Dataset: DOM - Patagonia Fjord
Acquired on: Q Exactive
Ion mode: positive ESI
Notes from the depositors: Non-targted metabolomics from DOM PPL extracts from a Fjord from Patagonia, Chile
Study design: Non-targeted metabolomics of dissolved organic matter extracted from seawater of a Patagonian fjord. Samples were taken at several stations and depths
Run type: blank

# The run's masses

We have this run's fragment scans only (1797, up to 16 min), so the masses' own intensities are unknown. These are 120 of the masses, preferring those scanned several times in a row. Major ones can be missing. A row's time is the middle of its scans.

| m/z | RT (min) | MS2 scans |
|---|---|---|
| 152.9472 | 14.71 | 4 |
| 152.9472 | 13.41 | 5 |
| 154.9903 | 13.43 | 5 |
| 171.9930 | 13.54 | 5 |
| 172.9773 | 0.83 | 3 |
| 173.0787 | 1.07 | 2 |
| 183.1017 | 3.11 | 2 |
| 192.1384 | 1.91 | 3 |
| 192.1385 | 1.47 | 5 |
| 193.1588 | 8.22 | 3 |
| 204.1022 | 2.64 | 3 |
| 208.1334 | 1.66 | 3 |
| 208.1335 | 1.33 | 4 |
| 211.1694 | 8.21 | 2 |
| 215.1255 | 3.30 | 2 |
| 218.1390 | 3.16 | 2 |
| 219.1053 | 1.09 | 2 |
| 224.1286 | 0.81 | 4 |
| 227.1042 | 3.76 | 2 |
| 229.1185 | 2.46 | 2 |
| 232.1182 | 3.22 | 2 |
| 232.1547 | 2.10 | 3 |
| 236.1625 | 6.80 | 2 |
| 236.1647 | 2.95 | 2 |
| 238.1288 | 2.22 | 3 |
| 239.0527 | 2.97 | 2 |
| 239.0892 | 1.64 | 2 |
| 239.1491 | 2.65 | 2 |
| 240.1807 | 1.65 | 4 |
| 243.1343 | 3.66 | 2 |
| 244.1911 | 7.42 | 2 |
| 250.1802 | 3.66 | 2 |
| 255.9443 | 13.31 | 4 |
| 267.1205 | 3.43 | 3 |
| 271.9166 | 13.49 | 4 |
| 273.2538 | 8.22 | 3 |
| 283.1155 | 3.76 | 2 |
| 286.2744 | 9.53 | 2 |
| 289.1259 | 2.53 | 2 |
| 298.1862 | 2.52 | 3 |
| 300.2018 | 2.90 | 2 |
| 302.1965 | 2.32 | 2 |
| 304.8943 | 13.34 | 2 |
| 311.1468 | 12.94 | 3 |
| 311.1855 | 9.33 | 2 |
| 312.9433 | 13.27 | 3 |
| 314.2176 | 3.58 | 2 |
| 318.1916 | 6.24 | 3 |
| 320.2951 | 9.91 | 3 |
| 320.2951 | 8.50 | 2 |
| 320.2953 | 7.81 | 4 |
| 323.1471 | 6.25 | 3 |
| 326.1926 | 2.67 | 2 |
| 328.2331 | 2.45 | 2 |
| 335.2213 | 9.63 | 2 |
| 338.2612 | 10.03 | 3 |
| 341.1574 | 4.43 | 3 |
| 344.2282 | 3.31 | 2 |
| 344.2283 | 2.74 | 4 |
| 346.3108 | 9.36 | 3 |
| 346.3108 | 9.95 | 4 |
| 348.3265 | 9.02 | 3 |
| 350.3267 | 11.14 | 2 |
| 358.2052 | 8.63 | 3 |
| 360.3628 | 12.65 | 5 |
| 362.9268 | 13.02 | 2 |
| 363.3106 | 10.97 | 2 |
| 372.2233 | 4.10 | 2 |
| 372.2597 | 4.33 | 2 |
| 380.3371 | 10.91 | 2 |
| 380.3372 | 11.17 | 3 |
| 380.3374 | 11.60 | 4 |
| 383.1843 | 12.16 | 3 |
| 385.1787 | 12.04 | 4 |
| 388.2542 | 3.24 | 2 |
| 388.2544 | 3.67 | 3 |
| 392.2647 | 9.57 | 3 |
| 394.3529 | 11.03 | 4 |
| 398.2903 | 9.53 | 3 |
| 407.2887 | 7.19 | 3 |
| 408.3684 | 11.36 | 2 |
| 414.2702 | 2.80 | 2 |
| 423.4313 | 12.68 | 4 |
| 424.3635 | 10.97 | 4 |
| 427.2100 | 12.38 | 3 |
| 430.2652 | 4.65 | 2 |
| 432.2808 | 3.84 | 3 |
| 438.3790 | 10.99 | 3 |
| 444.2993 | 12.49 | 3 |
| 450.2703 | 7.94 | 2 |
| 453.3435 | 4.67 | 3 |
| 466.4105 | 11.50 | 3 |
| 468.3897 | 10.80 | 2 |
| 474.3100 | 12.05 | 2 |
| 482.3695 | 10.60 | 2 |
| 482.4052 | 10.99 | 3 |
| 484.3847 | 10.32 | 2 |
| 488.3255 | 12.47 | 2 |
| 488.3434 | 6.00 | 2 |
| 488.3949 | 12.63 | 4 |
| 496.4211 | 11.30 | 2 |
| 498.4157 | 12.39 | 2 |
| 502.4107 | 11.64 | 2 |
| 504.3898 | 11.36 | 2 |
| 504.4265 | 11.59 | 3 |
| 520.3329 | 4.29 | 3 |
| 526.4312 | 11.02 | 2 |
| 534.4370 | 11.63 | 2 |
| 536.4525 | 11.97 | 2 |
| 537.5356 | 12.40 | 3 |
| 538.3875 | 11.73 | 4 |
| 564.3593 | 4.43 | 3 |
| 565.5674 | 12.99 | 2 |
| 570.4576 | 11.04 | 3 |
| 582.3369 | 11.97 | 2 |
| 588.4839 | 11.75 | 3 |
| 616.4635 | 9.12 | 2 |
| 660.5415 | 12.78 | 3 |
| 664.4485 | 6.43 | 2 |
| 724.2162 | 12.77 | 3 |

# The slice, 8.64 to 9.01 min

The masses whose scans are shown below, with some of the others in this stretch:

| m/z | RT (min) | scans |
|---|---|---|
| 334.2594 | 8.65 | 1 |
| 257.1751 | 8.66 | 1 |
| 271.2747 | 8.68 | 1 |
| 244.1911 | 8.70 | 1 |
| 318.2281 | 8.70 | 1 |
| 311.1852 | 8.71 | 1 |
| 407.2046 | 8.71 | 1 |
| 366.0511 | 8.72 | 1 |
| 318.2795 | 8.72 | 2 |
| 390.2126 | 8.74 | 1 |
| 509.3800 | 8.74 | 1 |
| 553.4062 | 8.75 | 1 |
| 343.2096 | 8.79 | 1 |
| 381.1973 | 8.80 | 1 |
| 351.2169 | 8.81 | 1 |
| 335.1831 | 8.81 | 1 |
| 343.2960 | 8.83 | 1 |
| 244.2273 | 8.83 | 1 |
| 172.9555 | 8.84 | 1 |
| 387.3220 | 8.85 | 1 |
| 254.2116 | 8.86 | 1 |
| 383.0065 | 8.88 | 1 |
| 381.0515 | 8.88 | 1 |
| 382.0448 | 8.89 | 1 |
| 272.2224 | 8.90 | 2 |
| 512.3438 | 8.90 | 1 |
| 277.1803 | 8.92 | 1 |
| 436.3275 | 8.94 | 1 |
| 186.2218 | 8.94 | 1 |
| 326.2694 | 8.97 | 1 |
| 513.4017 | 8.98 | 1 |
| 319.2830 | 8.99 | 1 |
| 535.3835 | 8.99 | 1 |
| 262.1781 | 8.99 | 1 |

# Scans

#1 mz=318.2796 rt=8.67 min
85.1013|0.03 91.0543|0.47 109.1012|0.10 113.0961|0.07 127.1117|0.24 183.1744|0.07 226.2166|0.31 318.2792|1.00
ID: Ion formula C21H36NO+; adduct and structure open. Confidence 1.00. Class: Benzene and substituted derivatives.
Assigned peaks: 318.2792 C21H36NO+ (precursor); 226.2166 C14H28NO+ (loss of C7H8); 183.1744 C12H23O+; 127.1117 C8H15O+; 113.0961 C7H13O+; 109.1012 C8H13+; 91.0543 C7H7+; 85.1013 C6H13+

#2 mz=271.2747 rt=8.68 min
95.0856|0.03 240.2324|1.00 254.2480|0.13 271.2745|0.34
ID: [M+H]+ of C16H34N2O; a weak lead is N-[3-(methylamino)propyl]dodecanamide, CCCCCCCCCCCC(=O)NCCCNC or something close to it. Confidence 0.67.
Assigned peaks: 271.2745 C16H35N2O+ (precursor); 254.2480 C16H32NO+ (loss of NH3); 240.2324 C15H30NO+ (loss of CH5N)

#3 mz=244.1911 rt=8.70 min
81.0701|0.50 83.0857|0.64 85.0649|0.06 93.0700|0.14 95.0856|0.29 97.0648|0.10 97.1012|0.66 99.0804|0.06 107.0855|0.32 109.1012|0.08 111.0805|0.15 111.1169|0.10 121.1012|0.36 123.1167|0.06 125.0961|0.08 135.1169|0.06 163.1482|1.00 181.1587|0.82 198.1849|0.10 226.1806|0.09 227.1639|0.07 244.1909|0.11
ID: Ion formula C13H26NO3+; adduct and structure open. Confidence 1.00.
Assigned peaks: 244.1909 C13H26NO3+ (precursor); 227.1639 C13H23O3+ (loss of NH3); 226.1806 C13H24NO2+ (loss of H2O); 198.1849 C12H24NO+ (loss of CH2O2); 181.1587 C12H21O+ (loss of CH5NO2); 163.1482 C12H19+; 135.1169 C10H15+; 125.0961 C8H13O+; 123.1167 C9H15+; 121.1012 C9H13+; 111.1169 C8H15+; 111.0805 C7H11O+; 109.1012 C8H13+; 107.0855 C8H11+; 99.0804 C6H11O+; 97.1012 C7H13+; 97.0648 C6H9O+; 95.0856 C7H11+; 93.0700 C7H9+; 85.0649 C5H9O+; 83.0857 C6H11+; 81.0701 C6H9+

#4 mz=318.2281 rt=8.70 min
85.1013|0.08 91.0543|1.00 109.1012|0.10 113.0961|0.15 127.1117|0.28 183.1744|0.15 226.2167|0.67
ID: Tentative composition C16H32NO5+. The call may need more than this one scan. Confidence 0.69.
Assigned peaks: 226.2167 C14H28NO+ (loss of C2H4O4); 183.1744 C12H23O+; 127.1117 C8H15O+; 113.0961 C7H13O+; 109.1012 C8H13+; 91.0543 C7H7+; 85.1013 C6H13+

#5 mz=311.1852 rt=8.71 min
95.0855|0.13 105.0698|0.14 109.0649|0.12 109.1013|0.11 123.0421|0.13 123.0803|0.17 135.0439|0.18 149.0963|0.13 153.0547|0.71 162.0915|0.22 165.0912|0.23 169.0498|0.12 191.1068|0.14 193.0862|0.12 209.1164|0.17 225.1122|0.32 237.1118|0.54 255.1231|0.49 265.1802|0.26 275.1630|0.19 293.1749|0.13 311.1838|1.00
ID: Ion formula C17H27O5+; adduct and structure open. Confidence 0.99.
Assigned peaks: 311.1838 C17H27O5+ (precursor); 293.1749 C17H25O4+ (loss of H2O); 265.1802 C16H25O3+ (loss of CH2O2); 255.1231 C13H19O5+ (loss of C4H8); 237.1118 C13H17O4+ (loss of C4H10O); 225.1122 C12H17O4+ (loss of C5H10O); 209.1164 C12H17O3+; 193.0862 C11H13O3+; 191.1068 C12H15O2+; 169.0498 C8H9O4+; 165.0912 C10H13O2+; 153.0547 C8H9O3+; 149.0963 C10H13O+; 135.0439 C8H7O2+; 123.0803 C8H11O+; 109.1013 C8H13+; 109.0649 C7H9O+; 105.0698 C8H9+; 95.0855 C7H11+

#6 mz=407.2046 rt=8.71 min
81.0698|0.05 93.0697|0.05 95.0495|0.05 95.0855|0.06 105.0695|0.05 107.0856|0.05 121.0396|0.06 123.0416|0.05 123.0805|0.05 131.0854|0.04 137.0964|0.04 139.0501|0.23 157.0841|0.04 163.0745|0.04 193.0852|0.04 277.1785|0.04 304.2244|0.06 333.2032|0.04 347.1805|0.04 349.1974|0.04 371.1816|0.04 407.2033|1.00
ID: Precursor loses C2H2O3 to 333.2032. By mass alone: 139.0501 C6H7N2O2+, 137.0964 C9H13O+, 131.0854 C10H11+, 123.0805 C8H11O+, 107.0856 C8H11+, 105.0695 C8H9+, 95.0855 C7H11+, 95.0495 C6H7O+, 93.0697 C7H9+, 81.0698 C6H9+.

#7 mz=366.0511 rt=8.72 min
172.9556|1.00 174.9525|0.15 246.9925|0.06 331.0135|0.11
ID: Tentative composition C14H18Cl2NO6+. Confidence 0.73.
Assigned peaks: 331.0135 C14H13Cl2O5+ (loss of H2O + NH3); 246.9925 C10H9Cl2O3+; 172.9556 C7H3Cl2O+

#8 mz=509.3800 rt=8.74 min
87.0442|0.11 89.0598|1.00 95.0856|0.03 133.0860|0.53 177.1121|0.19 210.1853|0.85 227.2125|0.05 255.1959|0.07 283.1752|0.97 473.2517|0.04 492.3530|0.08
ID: Formula candidates: C25H53N2O8+ 0.56. If right, neutral C25H49NO8, [M+NH4]+. Under C25H53N2O8+: fragments: 492.3530 C25H50NO8+, 283.1752 C12H27O7+, 255.1959 C15H27O3+, 227.2125 C13H27N2O+, 210.1853 C13H24NO+, 177.1121 C8H17O4+, 133.0860 C6H13O3+, 89.0598 C4H9O2+, 87.0442 C4H7O2+.

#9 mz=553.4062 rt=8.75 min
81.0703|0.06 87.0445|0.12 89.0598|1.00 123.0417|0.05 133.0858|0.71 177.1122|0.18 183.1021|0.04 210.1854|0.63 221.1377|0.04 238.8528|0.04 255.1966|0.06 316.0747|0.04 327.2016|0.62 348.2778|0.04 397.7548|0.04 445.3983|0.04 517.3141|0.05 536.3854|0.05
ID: By mass alone: 133.0858 C6H13O3+, 89.0598 C4H9O2+, 87.0445 C4H7O2+, 81.0703 C6H9+. Often a marker: 133.0858 (polyethylene glycol unit), 89.0598 (polyethylene glycol unit); isomers are possible. Formula candidates: C27H57N2O9+ 0.18.

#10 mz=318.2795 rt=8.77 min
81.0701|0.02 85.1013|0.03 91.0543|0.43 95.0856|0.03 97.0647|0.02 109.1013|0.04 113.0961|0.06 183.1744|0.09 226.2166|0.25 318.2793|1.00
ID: Likely formula C21H36NO ([M]+, ion C21H36NO+). Confidence 0.85. Class: Benzene and substituted derivatives.
Assigned peaks: 318.2793 C21H36NO+ (precursor); 226.2166 C14H28NO+ (loss of C7H8); 183.1744 C12H23O+; 113.0961 C7H13O+; 109.1013 C8H13+; 97.0647 C6H9O+; 95.0856 C7H11+; 91.0543 C7H7+; 85.1013 C6H13+
Possible structures for C21H36NO [M]+ (probability): CCCCCCC(=O)CCCCC[N+](C)(C)Cc1ccccc1 (in silico), p=18%; none of these, p=82%

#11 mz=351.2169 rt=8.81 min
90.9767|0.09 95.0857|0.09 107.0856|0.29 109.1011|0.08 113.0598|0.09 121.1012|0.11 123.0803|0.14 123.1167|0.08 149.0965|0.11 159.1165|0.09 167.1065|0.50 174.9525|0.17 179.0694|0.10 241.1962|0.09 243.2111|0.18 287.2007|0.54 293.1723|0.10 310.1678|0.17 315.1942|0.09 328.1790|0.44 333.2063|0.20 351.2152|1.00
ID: Likely formula C20H30O5 ([M+H]+, ion C20H31O5+). Confidence 0.72.
Assigned peaks: 351.2152 C20H31O5+ (precursor); 333.2063 C20H29O4+ (loss of H2O); 287.2007 C19H27O2+ (loss of CH2O2 + H2O); 243.2111 C18H27+; 179.0694 C10H11O3+; 167.1065 C10H15O2+; 159.1165 C12H15+; 149.0965 C10H13O+; 123.1167 C9H15+; 123.0803 C8H11O+; 121.1012 C9H13+; 113.0598 C6H9O2+; 109.1011 C8H13+; 107.0856 C8H11+; 95.0857 C7H11+

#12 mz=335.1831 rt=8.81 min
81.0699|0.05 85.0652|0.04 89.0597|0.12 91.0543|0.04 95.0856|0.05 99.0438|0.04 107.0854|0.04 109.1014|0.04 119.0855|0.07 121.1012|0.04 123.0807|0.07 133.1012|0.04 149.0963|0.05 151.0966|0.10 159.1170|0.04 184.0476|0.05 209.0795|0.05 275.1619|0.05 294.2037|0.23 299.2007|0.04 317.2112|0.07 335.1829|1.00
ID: Tentative composition C17H28NaO5+. Confidence 0.73.
Assigned peaks: 335.1829 C17H28NaO5+ (precursor); 275.1619 C15H24NaO3+ (loss of C2H4O2); 159.1170 C12H15+; 151.0966 C6H15O4+; 149.0963 C10H13O+; 133.1012 C10H13+; 123.0807 C8H11O+; 121.1012 C9H13+; 119.0855 C9H11+; 109.1014 C8H13+; 107.0854 C8H11+; 99.0438 C5H7O2+; 95.0856 C7H11+; 91.0543 C7H7+; 85.0652 C5H9O+; 81.0699 C6H9+

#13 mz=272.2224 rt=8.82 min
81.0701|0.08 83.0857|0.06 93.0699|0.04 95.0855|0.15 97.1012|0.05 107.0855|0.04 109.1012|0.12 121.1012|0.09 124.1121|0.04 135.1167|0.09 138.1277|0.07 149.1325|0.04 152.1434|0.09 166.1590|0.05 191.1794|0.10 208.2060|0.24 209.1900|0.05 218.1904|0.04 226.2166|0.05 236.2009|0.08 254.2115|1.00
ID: Likely formula C15H29NO3 ([M+H]+, ion C15H30NO3+). Confidence 0.98.
Assigned peaks: 254.2115 C15H28NO2+ (loss of H2O); 236.2009 C15H26NO+ (loss of 2 H2O); 226.2166 C14H28NO+ (loss of CH2O2); 209.1900 C14H25O+ (loss of CH5NO2); 208.2060 C14H26N+ (loss of CH2O2 + H2O); 191.1794 C14H23+; 166.1590 C11H20N+; 152.1434 C10H18N+; 138.1277 C9H16N+; 135.1167 C10H15+; 124.1121 C8H14N+; 121.1012 C9H13+; 109.1012 C8H13+; 107.0855 C8H11+; 97.1012 C7H13+; 95.0855 C7H11+; 83.0857 C6H11+; 81.0701 C6H9+
Possible structures for C15H29NO3 [M+H]+ (probability): 15-amino-15-oxopentadecanoic acid, NC(=O)CCCCCCCCCCCCCC(=O)O (in silico), p=16%; none of these, p=84%

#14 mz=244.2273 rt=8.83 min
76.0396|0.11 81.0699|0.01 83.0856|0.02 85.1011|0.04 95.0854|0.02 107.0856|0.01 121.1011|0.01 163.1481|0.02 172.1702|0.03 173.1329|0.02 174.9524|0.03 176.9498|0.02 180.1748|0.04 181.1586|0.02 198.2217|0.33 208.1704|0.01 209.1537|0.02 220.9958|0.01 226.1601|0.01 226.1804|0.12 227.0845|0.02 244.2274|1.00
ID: Tentative composition C14H30NO2+. The call may need more than this one scan. Confidence 0.63.
Assigned peaks: 244.2274 C14H30NO2+ (precursor); 198.2217 C13H28N+ (loss of CH2O2); 181.1586 C12H21O+; 180.1748 C12H22N+; 172.1702 C10H22NO+ (loss of C4H8O); 163.1481 C12H19+; 107.0856 C8H11+; 95.0854 C7H11+; 85.1011 C6H13+; 83.0856 C6H11+; 76.0396 C2H6NO2+

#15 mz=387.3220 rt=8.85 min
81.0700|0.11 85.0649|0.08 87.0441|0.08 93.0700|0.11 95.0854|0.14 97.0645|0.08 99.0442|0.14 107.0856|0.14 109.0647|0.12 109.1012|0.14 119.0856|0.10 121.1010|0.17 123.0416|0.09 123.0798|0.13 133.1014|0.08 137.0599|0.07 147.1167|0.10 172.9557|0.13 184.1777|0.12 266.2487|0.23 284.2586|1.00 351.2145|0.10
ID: Tentative composition C21H43N2O4+. Confidence 0.87.
Assigned peaks: 284.2586 C17H34NO2+; 266.2487 C17H32NO+; 147.1167 C11H15+; 137.0599 C8H9O2+; 133.1014 C10H13+; 123.0798 C8H11O+; 121.1010 C9H13+; 119.0856 C9H11+; 109.1012 C8H13+; 109.0647 C7H9O+; 107.0856 C8H11+; 99.0442 C5H7O2+; 97.0645 C6H9O+; 95.0854 C7H11+; 93.0700 C7H9+; 87.0441 C4H7O2+; 85.0649 C5H9O+; 81.0700 C6H9+

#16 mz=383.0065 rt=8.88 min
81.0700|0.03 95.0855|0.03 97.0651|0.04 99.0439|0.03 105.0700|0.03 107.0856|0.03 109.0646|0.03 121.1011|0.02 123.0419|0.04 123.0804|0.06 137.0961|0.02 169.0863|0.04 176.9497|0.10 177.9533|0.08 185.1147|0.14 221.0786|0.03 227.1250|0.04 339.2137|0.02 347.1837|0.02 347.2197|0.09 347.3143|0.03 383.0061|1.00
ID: By mass alone: 169.0863 C9H13O3+, 137.0961 C9H13O+, 123.0804 C8H11O+, 121.1011 C9H13+, 109.0646 C7H9O+, 107.0856 C8H11+, 105.0700 C8H9+, 99.0439 C5H7O2+, 97.0651 C6H9O+, 95.0855 C7H11+, 81.0700 C6H9+.

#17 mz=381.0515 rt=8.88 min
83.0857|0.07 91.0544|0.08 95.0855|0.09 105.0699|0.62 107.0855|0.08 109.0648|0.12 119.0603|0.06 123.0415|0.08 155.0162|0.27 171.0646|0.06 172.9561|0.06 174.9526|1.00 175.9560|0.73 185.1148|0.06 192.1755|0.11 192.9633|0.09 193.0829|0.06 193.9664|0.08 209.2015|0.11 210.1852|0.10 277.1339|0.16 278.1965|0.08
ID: By mass alone: 119.0603 C7H7N2+, 109.0648 C7H9O+, 107.0855 C8H11+, 105.0699 C8H9+, 95.0855 C7H11+, 91.0544 C7H7+, 83.0857 C6H11+.

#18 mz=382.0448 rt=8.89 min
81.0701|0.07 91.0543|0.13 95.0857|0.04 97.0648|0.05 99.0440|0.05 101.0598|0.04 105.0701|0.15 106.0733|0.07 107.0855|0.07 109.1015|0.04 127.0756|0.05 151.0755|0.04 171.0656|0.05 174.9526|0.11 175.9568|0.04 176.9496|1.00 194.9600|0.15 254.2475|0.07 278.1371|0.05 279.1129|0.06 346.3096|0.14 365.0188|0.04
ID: By mass alone: 127.0756 C7H11O2+, 107.0855 C8H11+, 105.0701 C8H9+, 99.0440 C5H7O2+, 91.0543 C7H7+, 81.0701 C6H9+.

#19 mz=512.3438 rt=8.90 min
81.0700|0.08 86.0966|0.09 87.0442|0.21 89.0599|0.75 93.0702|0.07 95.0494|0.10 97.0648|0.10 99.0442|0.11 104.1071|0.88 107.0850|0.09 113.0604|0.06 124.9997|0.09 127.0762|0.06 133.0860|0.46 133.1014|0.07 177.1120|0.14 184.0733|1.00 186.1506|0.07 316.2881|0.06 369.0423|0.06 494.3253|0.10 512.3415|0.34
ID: By mass alone: 133.1014 C10H13+, 133.0860 C6H13O3+, 107.0850 C8H11+, 104.1071 C5H14NO+, 99.0442 C5H7O2+, 97.0648 C6H9O+, 95.0494 C6H7O+, 93.0702 C7H9+, 89.0599 C4H9O2+, 87.0442 C4H7O2+, 86.0966 C5H12N+, 81.0700 C6H9+. Often a marker: 133.0860 (polyethylene glycol unit), 104.1071 (choline), 89.0599 (polyethylene glycol unit); isomers are possible.

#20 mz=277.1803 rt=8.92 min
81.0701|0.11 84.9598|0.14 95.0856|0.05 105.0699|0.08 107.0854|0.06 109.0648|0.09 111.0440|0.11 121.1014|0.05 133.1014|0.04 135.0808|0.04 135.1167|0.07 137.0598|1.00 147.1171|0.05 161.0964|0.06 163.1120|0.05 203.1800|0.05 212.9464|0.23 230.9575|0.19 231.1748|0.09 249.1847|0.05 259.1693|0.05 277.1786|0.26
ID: Ion formula C17H25O3+; adduct and structure open. Confidence 1.00.
Assigned peaks: 277.1786 C17H25O3+ (precursor); 259.1693 C17H23O2+ (loss of H2O); 249.1847 C16H25O2+ (loss of CO); 231.1748 C16H23O+ (loss of CH2O2); 203.1800 C15H23+ (loss of C2H2O3); 163.1120 C11H15O+; 161.0964 C11H13O+; 147.1171 C11H15+; 137.0598 C8H9O2+; 135.1167 C10H15+; 135.0808 C9H11O+; 133.1014 C10H13+; 121.1014 C9H13+; 111.0440 C6H7O2+; 109.0648 C7H9O+; 107.0854 C8H11+; 105.0699 C8H9+; 95.0856 C7H11+; 81.0701 C6H9+

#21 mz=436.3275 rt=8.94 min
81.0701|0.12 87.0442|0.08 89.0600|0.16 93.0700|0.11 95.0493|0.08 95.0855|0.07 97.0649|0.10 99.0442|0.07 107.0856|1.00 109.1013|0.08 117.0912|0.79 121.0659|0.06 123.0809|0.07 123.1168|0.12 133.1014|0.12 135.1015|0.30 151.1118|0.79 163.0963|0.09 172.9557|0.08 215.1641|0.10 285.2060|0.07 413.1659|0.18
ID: Formula candidates: C22H46NO7+ 0.74. If right, neutral C22H42O7, [M+NH4]+. Under C22H46NO7+: assigned product ions: 215.1641 C12H23O3+, 163.0963 C7H15O4+, 151.1118 C10H15O+, 135.1015 C6H15O3+, 133.1014 C10H13+, 123.1168 C9H15+, 123.0809 C8H11O+, 117.0912 C6H13O2+, 109.1013 C8H13+, 107.0856 C8H11+, 99.0442 C5H7O2+, 97.0649 C6H9O+, 95.0855 C7H11+, 95.0493 C6H7O+, 93.0700 C7H9+, 89.0600 C4H9O2+, 87.0442 C4H7O2+, 81.0701 C6H9+.

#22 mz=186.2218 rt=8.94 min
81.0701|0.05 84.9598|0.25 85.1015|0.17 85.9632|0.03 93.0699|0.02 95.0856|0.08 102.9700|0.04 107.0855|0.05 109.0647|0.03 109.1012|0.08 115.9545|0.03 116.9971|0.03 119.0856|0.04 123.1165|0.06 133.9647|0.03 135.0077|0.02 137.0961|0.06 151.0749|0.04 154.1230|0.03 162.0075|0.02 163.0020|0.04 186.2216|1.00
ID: Tentative composition C12H28N+.

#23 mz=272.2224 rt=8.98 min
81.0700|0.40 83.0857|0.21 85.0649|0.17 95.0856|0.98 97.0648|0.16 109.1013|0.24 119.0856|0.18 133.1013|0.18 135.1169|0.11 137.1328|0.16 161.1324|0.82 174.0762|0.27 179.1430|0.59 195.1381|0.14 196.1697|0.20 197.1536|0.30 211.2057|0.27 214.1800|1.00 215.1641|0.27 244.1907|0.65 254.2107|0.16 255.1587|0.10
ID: Ion formula C15H30NO3+; adduct and structure open. Confidence 0.99.
Assigned peaks: 254.2107 C15H28NO2+ (loss of H2O); 244.1907 C13H26NO3+ (loss of C2H4); 215.1641 C12H23O3+ (loss of C3H7N); 214.1800 C12H24NO2+ (loss of C3H6O); 211.2057 C14H27O+ (loss of CH3NO2); 197.1536 C12H21O2+ (loss of C3H9NO); 196.1697 C12H22NO+ (loss of C3H8O2); 195.1381 C12H19O2+; 179.1430 C12H19O+; 161.1324 C12H17+; 137.1328 C10H17+; 135.1169 C10H15+; 133.1013 C10H13+; 119.0856 C9H11+; 109.1013 C8H13+; 97.0648 C6H9O+; 95.0856 C7H11+; 85.0649 C5H9O+; 83.0857 C6H11+; 81.0700 C6H9+

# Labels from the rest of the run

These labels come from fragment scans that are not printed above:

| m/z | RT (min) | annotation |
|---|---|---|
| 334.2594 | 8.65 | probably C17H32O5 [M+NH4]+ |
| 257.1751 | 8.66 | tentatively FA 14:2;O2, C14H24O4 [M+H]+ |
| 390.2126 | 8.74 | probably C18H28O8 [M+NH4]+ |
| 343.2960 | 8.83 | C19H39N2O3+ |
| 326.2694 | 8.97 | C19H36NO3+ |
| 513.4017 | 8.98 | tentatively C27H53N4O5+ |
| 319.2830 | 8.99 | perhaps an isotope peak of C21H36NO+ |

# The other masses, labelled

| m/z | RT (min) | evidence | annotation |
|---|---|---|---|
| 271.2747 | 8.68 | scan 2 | tentatively N-[3-(methylamino)propyl]dodecanamide or an isomer, C16H34N2O [M+H]+, usually a lab contaminant |
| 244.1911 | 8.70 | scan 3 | C13H26NO3+ |
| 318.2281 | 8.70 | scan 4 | tentatively C16H32NO5+ |
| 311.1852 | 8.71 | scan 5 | C17H27O5+ |
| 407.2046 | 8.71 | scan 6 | unknown |
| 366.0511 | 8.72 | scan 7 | tentatively C14H18Cl2NO6+ |
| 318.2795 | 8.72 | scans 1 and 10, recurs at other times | probably C21H36NO [M]+ (perhaps background, or a peak's tail) |
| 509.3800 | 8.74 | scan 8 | unknown |
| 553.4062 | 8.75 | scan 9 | unknown |
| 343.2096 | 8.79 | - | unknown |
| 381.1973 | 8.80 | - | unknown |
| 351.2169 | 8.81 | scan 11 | probably C20H30O5 [M+H]+ |
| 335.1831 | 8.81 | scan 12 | tentatively C17H28NaO5+ |
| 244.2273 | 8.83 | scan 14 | tentatively C14H30NO2+ |
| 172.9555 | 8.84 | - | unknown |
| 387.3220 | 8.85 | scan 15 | tentatively C21H43N2O4+ |
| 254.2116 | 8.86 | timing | probably [M+H-H2O]+ of the molecule that gives 272.2224 (C15H29NO3) |
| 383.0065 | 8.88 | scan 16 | unknown |
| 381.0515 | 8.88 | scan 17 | unknown |
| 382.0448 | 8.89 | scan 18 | unknown |
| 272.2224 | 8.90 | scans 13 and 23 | probably C15H29NO3 [M+H]+ |
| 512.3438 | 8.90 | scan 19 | unknown |
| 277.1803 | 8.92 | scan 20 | C17H25O3+ |
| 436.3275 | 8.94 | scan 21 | unknown |
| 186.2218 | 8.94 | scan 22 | tentatively C12H28N+ |
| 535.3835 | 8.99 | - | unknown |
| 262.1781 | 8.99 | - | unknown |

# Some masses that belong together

- At 8.90 min, 2 masses probably come from one molecule, C15H29NO3: 272.2224 [M+H]+ and 254.2116 [M+H-H2O]+.